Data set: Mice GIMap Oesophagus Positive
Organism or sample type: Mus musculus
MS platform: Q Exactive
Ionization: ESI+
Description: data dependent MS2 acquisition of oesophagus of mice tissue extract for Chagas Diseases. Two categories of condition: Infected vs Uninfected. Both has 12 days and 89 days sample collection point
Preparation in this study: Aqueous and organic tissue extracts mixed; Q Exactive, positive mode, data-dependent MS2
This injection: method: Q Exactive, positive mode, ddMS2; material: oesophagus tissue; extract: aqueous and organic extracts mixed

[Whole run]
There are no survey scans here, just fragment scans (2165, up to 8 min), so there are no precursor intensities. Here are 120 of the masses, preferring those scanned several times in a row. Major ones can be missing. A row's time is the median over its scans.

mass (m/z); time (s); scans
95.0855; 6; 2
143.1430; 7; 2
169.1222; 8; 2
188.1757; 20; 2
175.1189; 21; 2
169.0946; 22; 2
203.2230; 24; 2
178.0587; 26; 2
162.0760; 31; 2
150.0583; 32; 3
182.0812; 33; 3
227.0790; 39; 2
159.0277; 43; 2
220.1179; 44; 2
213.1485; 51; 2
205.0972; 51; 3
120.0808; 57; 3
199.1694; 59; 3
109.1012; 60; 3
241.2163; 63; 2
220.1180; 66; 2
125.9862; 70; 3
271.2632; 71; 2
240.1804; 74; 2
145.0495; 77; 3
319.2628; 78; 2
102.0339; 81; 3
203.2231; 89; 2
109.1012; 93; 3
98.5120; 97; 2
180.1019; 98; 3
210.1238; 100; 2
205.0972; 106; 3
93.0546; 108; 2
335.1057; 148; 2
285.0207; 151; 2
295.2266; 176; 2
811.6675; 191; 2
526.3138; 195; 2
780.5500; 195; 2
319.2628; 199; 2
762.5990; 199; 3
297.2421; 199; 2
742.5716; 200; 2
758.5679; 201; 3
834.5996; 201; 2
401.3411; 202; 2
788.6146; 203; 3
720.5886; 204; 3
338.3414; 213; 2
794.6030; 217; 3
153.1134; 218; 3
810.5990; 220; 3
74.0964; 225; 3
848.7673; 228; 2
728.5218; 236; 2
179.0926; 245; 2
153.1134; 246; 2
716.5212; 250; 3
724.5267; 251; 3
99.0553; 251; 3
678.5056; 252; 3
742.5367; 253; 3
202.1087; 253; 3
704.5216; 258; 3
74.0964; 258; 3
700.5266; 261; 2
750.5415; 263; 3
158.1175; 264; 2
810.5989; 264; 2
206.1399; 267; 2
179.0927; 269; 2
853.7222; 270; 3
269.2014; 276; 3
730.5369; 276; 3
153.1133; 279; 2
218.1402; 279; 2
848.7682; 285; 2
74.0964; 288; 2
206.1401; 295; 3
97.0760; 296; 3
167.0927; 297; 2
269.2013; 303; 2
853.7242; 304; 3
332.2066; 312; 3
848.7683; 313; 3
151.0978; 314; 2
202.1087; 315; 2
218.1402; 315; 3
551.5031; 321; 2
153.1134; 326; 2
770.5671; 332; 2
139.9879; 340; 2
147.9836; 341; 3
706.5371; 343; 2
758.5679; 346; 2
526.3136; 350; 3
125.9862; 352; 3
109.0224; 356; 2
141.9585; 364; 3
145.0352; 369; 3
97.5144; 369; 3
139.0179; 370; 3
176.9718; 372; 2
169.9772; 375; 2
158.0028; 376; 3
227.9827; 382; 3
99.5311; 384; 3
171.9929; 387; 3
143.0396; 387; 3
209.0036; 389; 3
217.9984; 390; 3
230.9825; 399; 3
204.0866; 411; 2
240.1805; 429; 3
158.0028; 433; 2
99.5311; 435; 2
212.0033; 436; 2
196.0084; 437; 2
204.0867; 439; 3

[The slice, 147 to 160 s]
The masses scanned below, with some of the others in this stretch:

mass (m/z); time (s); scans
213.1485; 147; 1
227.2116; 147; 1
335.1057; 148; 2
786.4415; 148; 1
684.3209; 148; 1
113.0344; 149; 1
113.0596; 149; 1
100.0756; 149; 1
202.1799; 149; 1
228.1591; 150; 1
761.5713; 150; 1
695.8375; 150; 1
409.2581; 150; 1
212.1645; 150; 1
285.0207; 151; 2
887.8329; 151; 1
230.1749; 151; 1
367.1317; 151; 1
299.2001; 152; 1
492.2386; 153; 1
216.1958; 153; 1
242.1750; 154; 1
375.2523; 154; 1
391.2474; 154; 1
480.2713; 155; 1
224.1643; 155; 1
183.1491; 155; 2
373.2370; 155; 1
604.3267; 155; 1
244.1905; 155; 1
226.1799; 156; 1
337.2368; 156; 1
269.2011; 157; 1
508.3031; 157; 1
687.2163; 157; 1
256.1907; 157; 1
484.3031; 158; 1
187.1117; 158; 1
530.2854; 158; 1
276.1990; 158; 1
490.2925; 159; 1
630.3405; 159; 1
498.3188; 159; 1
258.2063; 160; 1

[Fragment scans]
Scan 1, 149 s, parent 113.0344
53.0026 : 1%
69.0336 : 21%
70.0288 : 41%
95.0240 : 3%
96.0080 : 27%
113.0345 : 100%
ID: Tentatively Uracil, O=c1cc[nH]c(=O)[nH]1 (C4H4N2O2, [M+H]+).
Structure candidates for C4H4N2O2 [M+H]+, most likely first: Uracil, O=c1cc[nH]c(=O)[nH]1 0.58 | other 0.42
Fragment ions: 70.0288 = C3H4NO+ (HNCO lost) | 95.0240 = C4H3N2O+ (H2O lost) | 96.0080 = C4H2NO2+ (NH3 lost) | 113.0345 = C4H5N2O2+ precursor

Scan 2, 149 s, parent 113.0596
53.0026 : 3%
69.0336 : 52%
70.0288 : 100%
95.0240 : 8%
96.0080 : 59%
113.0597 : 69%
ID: Ion formula C6H9O2+; adduct and structure open.

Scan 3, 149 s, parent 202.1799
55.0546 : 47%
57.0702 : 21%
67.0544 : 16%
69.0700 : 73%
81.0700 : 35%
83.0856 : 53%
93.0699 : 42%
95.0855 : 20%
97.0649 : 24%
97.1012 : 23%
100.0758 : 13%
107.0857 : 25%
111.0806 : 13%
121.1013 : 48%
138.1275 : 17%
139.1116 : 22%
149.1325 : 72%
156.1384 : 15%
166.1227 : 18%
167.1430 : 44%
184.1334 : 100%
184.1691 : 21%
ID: C11H24NO2+; most likely C11H23NO2 as [M+H]+. No structure assigned.
Structure candidates for C11H23NO2 [M+H]+, most likely first: 11-hydroxyundecanamide, NC(=O)CCCCCCCCCCO 0.12 | 3-hydroxyundecanamide, CCCCCCCCC(O)CC(N)=O 0.11 | 11-aminoundecanoicacid, NCCCCCCCCCCC(=O)O 0.05 | other 0.72
Fragment ions: 55.0546 = C4H7+ (C7H17NO2 lost) | 57.0702 = C4H9+ (C7H15NO2 lost) | 67.0544 = C5H7+ | 69.0700 = C5H9+ (C6H15NO2 lost) | 81.0700 = C6H9+ | 83.0856 = C6H11+ (C5H13NO2 lost) | 93.0699 = C7H9+ | 95.0855 = C7H11+ | 97.0649 = C6H9O+ | 97.1012 = C7H13+ (C4H11NO2 lost) | 100.0758 = C5H10NO+ (C6H14O lost) | 107.0857 = C8H11+ | 111.0806 = C7H11O+ | 121.1013 = C9H13+ | 138.1275 = C9H16N+ | 139.1116 = C9H15O+ | 149.1325 = C11H17+ (2 H2O + NH3 lost) | 156.1384 = C9H18NO+ (C2H6O lost) | 167.1430 = C11H19O+ (H2O + NH3 lost) | 184.1691 = C11H22NO+ (H2O lost)

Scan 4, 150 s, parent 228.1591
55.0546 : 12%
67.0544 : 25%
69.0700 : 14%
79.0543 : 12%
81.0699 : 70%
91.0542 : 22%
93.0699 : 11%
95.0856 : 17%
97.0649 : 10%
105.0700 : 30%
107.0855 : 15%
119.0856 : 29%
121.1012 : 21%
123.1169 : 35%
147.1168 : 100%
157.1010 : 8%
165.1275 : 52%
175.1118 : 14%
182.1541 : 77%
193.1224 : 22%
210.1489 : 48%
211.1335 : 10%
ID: Tentatively the lipid FA 12:2;O2 amide (C12H21NO3, [M+H]+).
Fragment ions: 55.0546 = C4H7+ (C8H15NO3 lost) | 67.0544 = C5H7+ (C7H15NO3 lost) | 69.0700 = C5H9+ (C7H13NO3 lost) | 79.0543 = C6H7+ (C6H15NO3 lost) | 81.0699 = C6H9+ (C6H13NO3 lost) | 91.0542 = C7H7+ | 93.0699 = C7H9+ (C5H13NO3 lost) | 95.0856 = C7H11+ (C5H11NO3 lost) | 97.0649 = C6H9O+ (C6H13NO2 lost) | 105.0700 = C8H9+ | 107.0855 = C8H11+ (C4H11NO3 lost) | 119.0856 = C9H11+ | 121.1012 = C9H13+ (C3H9NO3 lost) | 123.1169 = C9H15+ (C3H7NO3 lost) | 147.1168 = C11H15+ | 157.1010 = C12H13+ | 165.1275 = C11H17O+ (CH5NO2 lost) | 175.1118 = C12H15O+ (2 H2O + NH3 lost) | 182.1541 = C11H20NO+ (CH2O2 lost) | 193.1224 = C12H17O2+ (H2O + NH3 lost) | 210.1489 = C12H20NO2+ (H2O lost) | 211.1335 = C12H19O3+ (NH3 lost)

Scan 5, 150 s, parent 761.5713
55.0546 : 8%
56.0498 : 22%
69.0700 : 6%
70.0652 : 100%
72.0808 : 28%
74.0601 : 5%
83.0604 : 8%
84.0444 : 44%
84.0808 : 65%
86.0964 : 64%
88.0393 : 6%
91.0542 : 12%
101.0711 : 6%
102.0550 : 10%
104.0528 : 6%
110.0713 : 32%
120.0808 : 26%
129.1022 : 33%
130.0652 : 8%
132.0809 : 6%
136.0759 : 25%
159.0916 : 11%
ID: Small ions: 159.0916 C10H11N2+, 136.0759 C8H10NO+, 132.0809 C9H10N+, 130.0652 C9H8N+, 129.1022 C6H13N2O+, 120.0808 C8H10N+, 110.0713 C5H8N3+, 102.0550 C4H8NO2+, 101.0711 C4H9N2O+, 91.0542 C7H7+, 88.0393 C3H6NO2+, 86.0964 C5H12N+, 84.0808 C5H10N+, 84.0444 C4H6NO+, 83.0604 C4H7N2+, 74.0601 C3H8NO+, 72.0808 C4H10N+, 70.0652 C4H8N+, 69.0700 C5H9+, 56.0498 C3H6N+, 55.0546 C4H7+. No confident formula. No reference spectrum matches.

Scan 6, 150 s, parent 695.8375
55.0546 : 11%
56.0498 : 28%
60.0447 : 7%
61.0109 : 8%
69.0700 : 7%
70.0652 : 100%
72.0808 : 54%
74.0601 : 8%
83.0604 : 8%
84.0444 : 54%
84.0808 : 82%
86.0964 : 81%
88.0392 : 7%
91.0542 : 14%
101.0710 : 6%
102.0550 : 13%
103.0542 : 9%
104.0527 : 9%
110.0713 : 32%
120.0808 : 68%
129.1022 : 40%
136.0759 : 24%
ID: Small ions: 136.0759 C8H10NO+, 129.1022 C6H13N2O+, 120.0808 C8H10N+, 110.0713 C5H8N3+, 103.0542 C8H7+, 102.0550 C4H8NO2+, 101.0710 C4H9N2O+, 91.0542 C7H7+, 88.0392 C3H6NO2+, 86.0964 C5H12N+, 84.0808 C5H10N+, 84.0444 C4H6NO+, 83.0604 C4H7N2+, 74.0601 C3H8NO+, 72.0808 C4H10N+, 70.0652 C4H8N+, 69.0700 C5H9+, 60.0447 C2H6NO+, 56.0498 C3H6N+, 55.0546 C4H7+. No confident formula. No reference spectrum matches.

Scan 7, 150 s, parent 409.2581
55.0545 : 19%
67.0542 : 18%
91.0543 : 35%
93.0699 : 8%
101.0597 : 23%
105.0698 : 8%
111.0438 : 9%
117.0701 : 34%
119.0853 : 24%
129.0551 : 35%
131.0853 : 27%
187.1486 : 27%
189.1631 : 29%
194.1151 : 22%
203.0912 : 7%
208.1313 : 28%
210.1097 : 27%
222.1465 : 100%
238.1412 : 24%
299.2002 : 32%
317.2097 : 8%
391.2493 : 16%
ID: Ion formula C23H37O6+; adduct and structure open.
Fragment ions: 55.0545 = C4H7+ | 67.0542 = C5H7+ | 91.0543 = C7H7+ | 93.0699 = C7H9+ | 101.0597 = C5H9O2+ | 105.0698 = C8H9+ | 111.0438 = C6H7O2+ | 117.0701 = C9H9+ | 119.0853 = C9H11+ | 129.0551 = C6H9O3+ | 131.0853 = C10H11+ | 187.1486 = C14H19+ | 189.1631 = C14H21+ | 203.0912 = C9H15O5+ | 299.2002 = C20H27O2+ | 391.2493 = C23H35O5+ (H2O lost)

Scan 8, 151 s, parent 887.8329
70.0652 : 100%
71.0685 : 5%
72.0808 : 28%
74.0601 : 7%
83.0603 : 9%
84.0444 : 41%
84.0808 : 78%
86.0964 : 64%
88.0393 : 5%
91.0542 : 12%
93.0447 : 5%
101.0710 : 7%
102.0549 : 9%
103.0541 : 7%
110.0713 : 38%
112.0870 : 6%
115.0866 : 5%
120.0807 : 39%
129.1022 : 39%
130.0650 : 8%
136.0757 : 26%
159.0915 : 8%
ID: Small ions: 159.0915 C10H11N2+, 136.0757 C8H10NO+, 130.0650 C9H8N+, 129.1022 C6H13N2O+, 120.0807 C8H10N+, 112.0870 C5H10N3+, 110.0713 C5H8N3+, 103.0541 C8H7+, 102.0549 C4H8NO2+, 101.0710 C4H9N2O+, 91.0542 C7H7+, 86.0964 C5H12N+, 84.0808 C5H10N+, 84.0444 C4H6NO+, 83.0603 C4H7N2+, 74.0601 C3H8NO+, 72.0808 C4H10N+, 70.0652 C4H8N+. No confident formula. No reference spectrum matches.

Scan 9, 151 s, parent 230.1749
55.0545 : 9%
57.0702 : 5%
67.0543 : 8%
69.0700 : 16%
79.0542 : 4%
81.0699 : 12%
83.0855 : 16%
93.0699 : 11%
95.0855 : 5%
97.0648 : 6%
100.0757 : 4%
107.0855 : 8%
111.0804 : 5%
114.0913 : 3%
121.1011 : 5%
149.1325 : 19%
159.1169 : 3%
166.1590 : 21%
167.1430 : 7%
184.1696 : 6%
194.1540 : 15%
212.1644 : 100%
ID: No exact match. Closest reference: a known compound, CCCC(C)CC(CN)CC(=O)O ([M+H]+ 188.1645), shifted by +42.0106 (+C2H2O). That gives C12H23NO3 ([M+H]+). The link is tentative.
Fragment ions: 55.0545 = C4H7+ (C8H17NO3 lost) | 57.0702 = C4H9+ (C8H15NO3 lost) | 67.0543 = C5H7+ (C7H17NO3 lost) | 69.0700 = C5H9+ (C7H15NO3 lost) | 79.0542 = C6H7+ | 81.0699 = C6H9+ (C6H15NO3 lost) | 83.0855 = C6H11+ (C6H13NO3 lost) | 93.0699 = C7H9+ | 95.0855 = C7H11+ (C5H13NO3 lost) | 97.0648 = C6H9O+ (C6H15NO2 lost) | 100.0757 = C5H10NO+ (C7H14O2 lost) | 107.0855 = C8H11+ | 111.0804 = C7H11O+ (C5H13NO2 lost) | 167.1430 = C11H19O+ (CH5NO2 lost) | 194.1540 = C12H20NO+ (2 H2O lost) | 212.1644 = C12H22NO2+ (H2O lost)

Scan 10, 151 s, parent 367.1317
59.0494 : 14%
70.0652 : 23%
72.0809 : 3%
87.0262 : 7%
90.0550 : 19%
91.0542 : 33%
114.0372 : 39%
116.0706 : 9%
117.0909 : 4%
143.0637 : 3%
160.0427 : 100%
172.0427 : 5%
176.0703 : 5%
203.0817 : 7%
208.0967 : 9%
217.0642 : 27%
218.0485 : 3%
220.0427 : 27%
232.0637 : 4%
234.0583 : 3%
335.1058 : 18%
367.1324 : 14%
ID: Tentatively COC(=O)C(NC(=O)Cc1ccccc1)C1NC(C(=O)O)C(C)(C)S1 (C17H22N2O5S, [M+H]+). Likely class: Carboxylic acids and derivatives.
Structure candidates for C17H22N2O5S [M+H]+, most likely first: COC(=O)C(NC(=O)Cc1ccccc1)C1NC(C(=O)O)C(C)(C)S1 0.70 | other 0.30
Fragment ions: 59.0494 = C3H7O+ | 70.0652 = C4H8N+ | 87.0262 = C4H7S+ | 90.0550 = C3H8NO2+ | 91.0542 = C7H7+ | 114.0372 = C5H8NS+ | 116.0706 = C5H10NO2+ | 160.0427 = C6H10NO2S+ | 172.0427 = C7H10NO2S+ (C10H13NO3 lost) | 176.0703 = C10H10NO2+ (C7H13NO3S lost) | 203.0817 = C11H11N2O2+ (C6H12O3S lost) | 208.0967 = C11H14NO3+ (C6H9NO2S lost) | 220.0427 = C11H10NO2S+ (C6H13NO3 lost) | 335.1058 = C16H19N2O4S+ (CH4O lost) | 367.1324 = C17H23N2O5S+ precursor

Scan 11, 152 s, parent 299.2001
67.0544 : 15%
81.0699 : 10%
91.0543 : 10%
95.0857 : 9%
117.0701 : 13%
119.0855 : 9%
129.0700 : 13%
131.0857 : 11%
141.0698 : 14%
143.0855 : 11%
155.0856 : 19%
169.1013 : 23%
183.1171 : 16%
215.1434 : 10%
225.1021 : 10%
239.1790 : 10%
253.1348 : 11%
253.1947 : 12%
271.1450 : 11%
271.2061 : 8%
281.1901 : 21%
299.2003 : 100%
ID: Ion formula C20H27O2+; adduct and structure open.
Fragment ions: 67.0544 = C5H7+ | 81.0699 = C6H9+ | 91.0543 = C7H7+ | 95.0857 = C7H11+ | 117.0701 = C9H9+ (C11H18O2 lost) | 119.0855 = C9H11+ (C11H16O2 lost) | 129.0700 = C10H9+ (C10H18O2 lost) | 131.0857 = C10H11+ (C10H16O2 lost) | 141.0698 = C11H9+ (C9H18O2 lost) | 143.0855 = C11H11+ (C9H16O2 lost) | 155.0856 = C12H11+ (C8H16O2 lost) | 169.1013 = C13H13+ (C7H14O2 lost) | 183.1171 = C14H15+ (C6H12O2 lost) | 215.1434 = C15H19O+ (C5H8O lost) | 239.1790 = C18H23+ (C2H4O2 lost) | 253.1947 = C19H25+ (CH2O2 lost) | 271.2061 = C19H27O+ (CO lost) | 281.1901 = C20H25O+ (H2O lost) | 299.2003 = C20H27O2+ precursor

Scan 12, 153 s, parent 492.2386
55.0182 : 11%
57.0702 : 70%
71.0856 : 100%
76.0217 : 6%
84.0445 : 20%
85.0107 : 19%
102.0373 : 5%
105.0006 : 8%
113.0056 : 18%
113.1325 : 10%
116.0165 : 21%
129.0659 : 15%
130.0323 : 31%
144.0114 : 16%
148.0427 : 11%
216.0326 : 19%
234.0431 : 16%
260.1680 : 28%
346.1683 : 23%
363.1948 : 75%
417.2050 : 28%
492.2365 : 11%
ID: C21H38N3O8S+; most likely C21H37N3O8S as [M+H]+. No structure assigned.
Structure candidates for C21H37N3O8S [M+H]+, most likely first: CCCCC(CC)COC(=O)CCSCC(NC(=O)CCC(N)C(=O)O)C(=O)NCC(=O)O (in silico) 0.13 | CCCCCCCCOC(=O)CCSCC(NC(=O)CCC(N)C(=O)O)C(=O)NCC(=O)O (in silico) 0.04 | other 0.83
Fragment ions: 55.0182 = C3H3O+ | 57.0702 = C4H9+ | 71.0856 = C5H11+ | 76.0217 = C2H6NS+ | 84.0445 = C4H6NO+ | 85.0107 = C4H5S+ | 102.0373 = C4H8NS+ | 105.0006 = C3H5O2S+ | 113.0056 = C5H5OS+ | 113.1325 = C8H17+ | 116.0165 = C4H6NOS+ | 129.0659 = C5H9N2O2+ | 130.0323 = C5H8NOS+ | 144.0114 = C5H6NO2S+ | 148.0427 = C5H10NO2S+ | 216.0326 = C8H10NO4S+ | 234.0431 = C8H12NO5S+ | 260.1680 = C13H26NO2S+ | 346.1683 = C16H28NO5S+ (C5H10N2O3 lost) | 363.1948 = C16H31N2O5S+ (C5H7NO3 lost) | 417.2050 = C19H33N2O6S+ (C2H5NO2 lost) | 492.2365 = C21H38N3O8S+ precursor

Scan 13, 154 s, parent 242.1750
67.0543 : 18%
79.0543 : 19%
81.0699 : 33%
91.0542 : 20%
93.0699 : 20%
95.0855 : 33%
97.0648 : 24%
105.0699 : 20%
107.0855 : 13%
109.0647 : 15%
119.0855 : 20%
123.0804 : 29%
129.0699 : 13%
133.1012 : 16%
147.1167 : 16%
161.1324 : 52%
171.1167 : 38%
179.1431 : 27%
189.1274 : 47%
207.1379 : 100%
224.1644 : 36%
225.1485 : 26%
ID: Ion formula C13H24NO3+; adduct and structure open.
Fragment ions: 67.0543 = C5H7+ (C8H17NO3 lost) | 79.0543 = C6H7+ (C7H17NO3 lost) | 81.0699 = C6H9+ (C7H15NO3 lost) | 91.0542 = C7H7+ | 93.0699 = C7H9+ (C6H15NO3 lost) | 95.0855 = C7H11+ (C6H13NO3 lost) | 97.0648 = C6H9O+ (C7H15NO2 lost) | 105.0699 = C8H9+ | 107.0855 = C8H11+ (C5H13NO3 lost) | 109.0647 = C7H9O+ (C6H15NO2 lost) | 119.0855 = C9H11+ | 123.0804 = C8H11O+ (C5H13NO2 lost) | 129.0699 = C10H9+ | 133.1012 = C10H13+ | 147.1167 = C11H15+ | 161.1324 = C12H17+ | 171.1167 = C13H15+ | 179.1431 = C12H19O+ (CH5NO2 lost) | 189.1274 = C13H17O+ (2 H2O + NH3 lost) | 207.1379 = C13H19O2+ (H2O + NH3 lost) | 224.1644 = C13H22NO2+ (H2O lost) | 225.1485 = C13H21O3+ (NH3 lost)

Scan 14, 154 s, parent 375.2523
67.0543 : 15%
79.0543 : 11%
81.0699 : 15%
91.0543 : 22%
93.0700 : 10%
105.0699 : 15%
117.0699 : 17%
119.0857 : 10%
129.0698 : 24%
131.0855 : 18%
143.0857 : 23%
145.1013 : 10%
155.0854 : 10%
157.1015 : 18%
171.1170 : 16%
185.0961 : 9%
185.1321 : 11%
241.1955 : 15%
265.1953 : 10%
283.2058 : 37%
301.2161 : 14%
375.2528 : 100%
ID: Ion formula C23H35O4+; adduct and structure open.
Fragment ions: 67.0543 = C5H7+ | 79.0543 = C6H7+ | 81.0699 = C6H9+ | 91.0543 = C7H7+ | 93.0700 = C7H9+ | 105.0699 = C8H9+ | 117.0699 = C9H9+ | 119.0857 = C9H11+ | 129.0698 = C10H9+ | 131.0855 = C10H11+ | 143.0857 = C11H11+ | 145.1013 = C11H13+ | 155.0854 = C12H11+ | 157.1015 = C12H13+ | 171.1170 = C13H15+ | 185.0961 = C13H13O+ (C10H22O3 lost) | 185.1321 = C14H17+ (C9H18O4 lost) | 241.1955 = C18H25+ (C5H10O4 lost) | 265.1953 = C20H25+ | 283.2058 = C20H27O+ (C3H8O3 lost) | 301.2161 = C20H29O2+ (C3H6O2 lost) | 375.2528 = C23H35O4+ precursor

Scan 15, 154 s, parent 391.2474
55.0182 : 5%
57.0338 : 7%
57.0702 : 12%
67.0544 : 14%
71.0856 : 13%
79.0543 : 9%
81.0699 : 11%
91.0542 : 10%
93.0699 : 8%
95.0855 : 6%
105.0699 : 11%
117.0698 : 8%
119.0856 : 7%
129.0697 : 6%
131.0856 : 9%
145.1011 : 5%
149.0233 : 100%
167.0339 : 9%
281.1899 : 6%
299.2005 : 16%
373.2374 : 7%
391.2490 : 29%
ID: Ion formula C23H35O5+; adduct and structure open.
Fragment ions: 55.0182 = C3H3O+ | 57.0338 = C3H5O+ | 57.0702 = C4H9+ | 67.0544 = C5H7+ | 71.0856 = C5H11+ | 79.0543 = C6H7+ | 81.0699 = C6H9+ | 91.0542 = C7H7+ | 93.0699 = C7H9+ | 95.0855 = C7H11+ | 105.0699 = C8H9+ | 117.0698 = C9H9+ | 119.0856 = C9H11+ | 129.0697 = C10H9+ | 131.0856 = C10H11+ | 145.1011 = C11H13+ | 149.0233 = C8H5O3+ | 167.0339 = C8H7O4+ | 281.1899 = C20H25O+ | 299.2005 = C20H27O2+ (C3H8O3 lost) | 373.2374 = C23H33O4+ (H2O lost) | 391.2490 = C23H35O5+ precursor

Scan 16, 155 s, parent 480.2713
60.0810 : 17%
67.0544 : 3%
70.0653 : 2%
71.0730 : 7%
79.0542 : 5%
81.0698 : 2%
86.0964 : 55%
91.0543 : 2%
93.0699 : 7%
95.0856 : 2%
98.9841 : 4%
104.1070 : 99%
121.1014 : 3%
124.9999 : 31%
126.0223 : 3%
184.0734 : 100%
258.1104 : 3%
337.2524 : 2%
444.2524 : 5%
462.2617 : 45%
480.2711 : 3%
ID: Tentatively the lipid LPC 14:2;O (C22H42NO8P, [M+H]+).
Fragment ions: 60.0810 = C3H10N+ | 79.0542 = C6H7+ | 86.0964 = C5H12N+ | 93.0699 = C7H9+ | 98.9841 = H4O4P+ | 104.1070 = C5H14NO+ | 124.9999 = C2H6O4P+ | 184.0734 = C5H15NO4P+ | 444.2524 = C22H39NO6P+ (2 H2O lost) | 462.2617 = C22H41NO7P+ (H2O lost) | 480.2711 = C22H43NO8P+ precursor

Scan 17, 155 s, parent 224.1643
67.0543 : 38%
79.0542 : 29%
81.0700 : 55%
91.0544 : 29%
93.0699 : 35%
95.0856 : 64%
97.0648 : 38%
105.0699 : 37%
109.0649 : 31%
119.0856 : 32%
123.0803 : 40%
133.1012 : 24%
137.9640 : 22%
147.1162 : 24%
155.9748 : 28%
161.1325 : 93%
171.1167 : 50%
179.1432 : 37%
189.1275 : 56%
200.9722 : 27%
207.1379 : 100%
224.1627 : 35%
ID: Ion formula C13H22NO2+; adduct and structure open.
Fragment ions: 67.0543 = C5H7+ (C8H15NO2 lost) | 79.0542 = C6H7+ (C7H15NO2 lost) | 81.0700 = C6H9+ (C7H13NO2 lost) | 91.0544 = C7H7+ (C6H15NO2 lost) | 93.0699 = C7H9+ (C6H13NO2 lost) | 95.0856 = C7H11+ (C6H11NO2 lost) | 97.0648 = C6H9O+ (C7H13NO lost) | 105.0699 = C8H9+ (C5H13NO2 lost) | 109.0649 = C7H9O+ (C6H13NO lost) | 119.0856 = C9H11+ (C4H11NO2 lost) | 123.0803 = C8H11O+ (C5H11NO lost) | 133.1012 = C10H13+ (C3H9NO2 lost) | 147.1162 = C11H15+ (C2H7NO2 lost) | 161.1325 = C12H17+ (CH5NO2 lost) | 171.1167 = C13H15+ (2 H2O + NH3 lost) | 179.1432 = C12H19O+ (CH3NO lost) | 189.1275 = C13H17O+ (H2O + NH3 lost) | 207.1379 = C13H19O2+ (NH3 lost) | 224.1627 = C13H22NO2+ precursor

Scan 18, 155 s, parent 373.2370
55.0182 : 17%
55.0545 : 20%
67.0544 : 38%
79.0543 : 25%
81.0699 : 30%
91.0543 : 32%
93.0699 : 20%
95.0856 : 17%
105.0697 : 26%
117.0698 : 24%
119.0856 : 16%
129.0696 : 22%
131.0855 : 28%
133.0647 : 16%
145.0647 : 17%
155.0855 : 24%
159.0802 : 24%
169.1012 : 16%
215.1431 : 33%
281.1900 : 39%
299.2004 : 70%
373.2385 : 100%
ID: Ion formula C23H33O4+; adduct and structure open.
Fragment ions: 55.0182 = C3H3O+ | 55.0545 = C4H7+ | 67.0544 = C5H7+ | 79.0543 = C6H7+ | 81.0699 = C6H9+ | 91.0543 = C7H7+ | 93.0699 = C7H9+ | 95.0856 = C7H11+ | 105.0697 = C8H9+ | 117.0698 = C9H9+ | 119.0856 = C9H11+ | 129.0696 = C10H9+ | 131.0855 = C10H11+ | 133.0647 = C9H9O+ | 145.0647 = C10H9O+ | 155.0855 = C12H11+ | 159.0802 = C11H11O+ | 169.1012 = C13H13+ | 215.1431 = C15H19O+ (C8H14O3 lost) | 281.1900 = C20H25O+ (C3H8O3 lost) | 299.2004 = C20H27O2+ (C3H6O2 lost) | 373.2385 = C23H33O4+ precursor

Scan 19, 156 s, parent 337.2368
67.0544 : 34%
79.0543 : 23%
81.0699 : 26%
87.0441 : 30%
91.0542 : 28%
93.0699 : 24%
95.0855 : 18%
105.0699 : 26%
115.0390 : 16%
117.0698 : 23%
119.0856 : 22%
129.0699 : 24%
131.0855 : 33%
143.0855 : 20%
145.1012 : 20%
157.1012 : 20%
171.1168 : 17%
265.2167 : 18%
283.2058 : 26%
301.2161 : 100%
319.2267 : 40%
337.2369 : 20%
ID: Ion formula C20H33O4+; adduct and structure open.
Fragment ions: 67.0544 = C5H7+ | 79.0543 = C6H7+ | 81.0699 = C6H9+ | 87.0441 = C4H7O2+ | 91.0542 = C7H7+ | 93.0699 = C7H9+ | 95.0855 = C7H11+ | 105.0699 = C8H9+ | 115.0390 = C5H7O3+ | 117.0698 = C9H9+ | 119.0856 = C9H11+ | 129.0699 = C10H9+ | 131.0855 = C10H11+ | 143.0855 = C11H11+ | 145.1012 = C11H13+ (C9H20O4 lost) | 157.1012 = C12H13+ | 171.1168 = C13H15+ | 265.2167 = C17H29O2+ (C3H4O2 lost) | 283.2058 = C20H27O+ (3 H2O lost) | 301.2161 = C20H29O2+ (2 H2O lost) | 319.2267 = C20H31O3+ (H2O lost) | 337.2369 = C20H33O4+ precursor

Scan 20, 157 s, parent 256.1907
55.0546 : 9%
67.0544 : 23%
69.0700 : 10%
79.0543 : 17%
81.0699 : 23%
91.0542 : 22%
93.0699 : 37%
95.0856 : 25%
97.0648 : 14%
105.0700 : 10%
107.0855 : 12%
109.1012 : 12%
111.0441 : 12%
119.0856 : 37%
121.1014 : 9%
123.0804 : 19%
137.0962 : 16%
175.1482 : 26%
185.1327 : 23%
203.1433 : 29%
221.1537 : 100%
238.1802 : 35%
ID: Ion formula C14H26NO3+; adduct and structure open.
Fragment ions: 55.0546 = C4H7+ | 67.0544 = C5H7+ (C9H19NO3 lost) | 69.0700 = C5H9+ (C9H17NO3 lost) | 79.0543 = C6H7+ (C8H19NO3 lost) | 81.0699 = C6H9+ (C8H17NO3 lost) | 91.0542 = C7H7+ | 93.0699 = C7H9+ (C7H17NO3 lost) | 95.0856 = C7H11+ (C7H15NO3 lost) | 97.0648 = C6H9O+ (C8H17NO2 lost) | 105.0700 = C8H9+ | 107.0855 = C8H11+ (C6H15NO3 lost) | 109.1012 = C8H13+ (C6H13NO3 lost) | 111.0441 = C6H7O2+ (C8H19NO lost) | 119.0856 = C9H11+ | 121.1014 = C9H13+ (C5H13NO3 lost) | 123.0804 = C8H11O+ (C6H15NO2 lost) | 137.0962 = C9H13O+ (C5H13NO2 lost) | 175.1482 = C13H19+ | 185.1327 = C14H17+ | 203.1433 = C14H19O+ (2 H2O + NH3 lost) | 221.1537 = C14H21O2+ (H2O + NH3 lost) | 238.1802 = C14H24NO2+ (H2O lost)

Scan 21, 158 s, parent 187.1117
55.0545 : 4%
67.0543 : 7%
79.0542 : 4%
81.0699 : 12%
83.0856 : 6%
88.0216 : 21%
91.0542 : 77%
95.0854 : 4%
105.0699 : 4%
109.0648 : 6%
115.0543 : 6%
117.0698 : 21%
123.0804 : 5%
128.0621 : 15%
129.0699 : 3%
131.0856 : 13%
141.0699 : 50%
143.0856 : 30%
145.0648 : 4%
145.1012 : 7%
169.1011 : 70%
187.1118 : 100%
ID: Ion formula C13H15O+; adduct and structure open.
Fragment ions: 55.0545 = C4H7+ (C9H8O lost) | 67.0543 = C5H7+ (C8H8O lost) | 79.0542 = C6H7+ (C7H8O lost) | 81.0699 = C6H9+ (C7H6O lost) | 83.0856 = C6H11+ (C7H4O lost) | 91.0542 = C7H7+ (C6H8O lost) | 95.0854 = C7H11+ (C6H4O lost) | 105.0699 = C8H9+ (C5H6O lost) | 109.0648 = C7H9O+ (C6H6 lost) | 115.0543 = C9H7+ (C4H8O lost) | 117.0698 = C9H9+ (C4H6O lost) | 123.0804 = C8H11O+ (C5H4 lost) | 128.0621 = C10H8+• | 129.0699 = C10H9+ (C3H6O lost) | 131.0856 = C10H11+ (C3H4O lost) | 141.0699 = C11H9+ (C2H6O lost) | 143.0856 = C11H11+ (C2H4O lost) | 145.0648 = C10H9O+ (C3H6 lost) | 145.1012 = C11H13+ (C2H2O lost) | 169.1011 = C13H13+ (H2O lost) | 187.1118 = C13H15O+ precursor

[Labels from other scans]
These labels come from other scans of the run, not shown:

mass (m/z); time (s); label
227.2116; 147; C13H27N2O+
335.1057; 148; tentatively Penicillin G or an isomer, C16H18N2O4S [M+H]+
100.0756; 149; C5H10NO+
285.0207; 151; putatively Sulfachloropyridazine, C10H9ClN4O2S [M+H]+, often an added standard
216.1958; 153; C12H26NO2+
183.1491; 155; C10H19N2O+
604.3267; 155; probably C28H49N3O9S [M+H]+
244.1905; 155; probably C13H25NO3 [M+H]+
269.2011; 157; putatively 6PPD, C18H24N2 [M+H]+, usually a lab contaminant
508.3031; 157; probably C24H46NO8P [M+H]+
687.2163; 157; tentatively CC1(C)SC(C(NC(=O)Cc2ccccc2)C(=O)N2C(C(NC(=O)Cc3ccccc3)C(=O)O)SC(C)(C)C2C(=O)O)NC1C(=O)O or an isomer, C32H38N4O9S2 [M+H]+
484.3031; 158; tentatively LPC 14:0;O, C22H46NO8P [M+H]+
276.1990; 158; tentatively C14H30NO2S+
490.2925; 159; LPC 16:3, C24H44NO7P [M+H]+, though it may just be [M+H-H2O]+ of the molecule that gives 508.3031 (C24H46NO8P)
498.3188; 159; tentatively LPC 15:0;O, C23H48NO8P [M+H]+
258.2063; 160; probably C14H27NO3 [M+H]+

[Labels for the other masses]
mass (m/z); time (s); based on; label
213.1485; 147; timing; probably [M+H-NH3]+ of the molecule that gives 230.1749 (C12H23NO3)
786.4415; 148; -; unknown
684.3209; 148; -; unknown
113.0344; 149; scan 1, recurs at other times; tentatively Uracil, C4H4N2O2 [M+H]+ (perhaps background, or a peak's tail)
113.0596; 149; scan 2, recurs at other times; probably C6H9O2+ (perhaps background, or a peak's tail)
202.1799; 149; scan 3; probably C11H23NO2 [M+H]+
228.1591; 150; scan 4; tentatively FA 12:2;O2 amide, C12H21NO3 [M+H]+
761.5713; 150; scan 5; unknown
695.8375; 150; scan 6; unknown
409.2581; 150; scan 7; C23H37O6+
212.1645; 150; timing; probably [M+H-H2O]+ of the molecule that gives 230.1749 (C12H23NO3)
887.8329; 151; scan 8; unknown
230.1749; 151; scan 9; probably C12H23NO3 [M+H]+
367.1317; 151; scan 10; tentatively COC(=O)C(NC(=O)Cc1ccccc1)C1NC(C(=O)O)C(C)(C)S1, C17H22N2O5S [M+H]+
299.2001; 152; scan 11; C20H27O2+
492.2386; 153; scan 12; probably C21H37N3O8S [M+H]+
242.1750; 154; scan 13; C13H24NO3+
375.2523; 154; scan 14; C23H35O4+
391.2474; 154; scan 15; C23H35O5+
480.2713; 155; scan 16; tentatively LPC 14:2;O, C22H42NO8P [M+H]+
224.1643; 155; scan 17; C13H22NO2+
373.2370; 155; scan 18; C23H33O4+
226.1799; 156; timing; probably [M+H-H2O]+ of the molecule that gives 244.1905 (C13H25NO3)
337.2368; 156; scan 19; C20H33O4+
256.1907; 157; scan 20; C14H26NO3+
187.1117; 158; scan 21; C13H15O+
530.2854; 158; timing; probably [M+Na]+ of the molecule that gives 508.3031 (C24H46NO8P)
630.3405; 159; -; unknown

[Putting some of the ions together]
- At 151 s, 3 masses probably come from one molecule, C12H23NO3: 230.1749 [M+H]+, 212.1645 [M+H-H2O]+ and 213.1485 [M+H-NH3]+.
- At 155 s, 2 masses probably come from one molecule, C13H25NO3: 244.1905 [M+H]+ and 226.1799 [M+H-H2O]+.
- At 157 s, 2 masses probably come from one molecule, C24H46NO8P: 508.3031 [M+H]+ and 530.2854 [M+Na]+.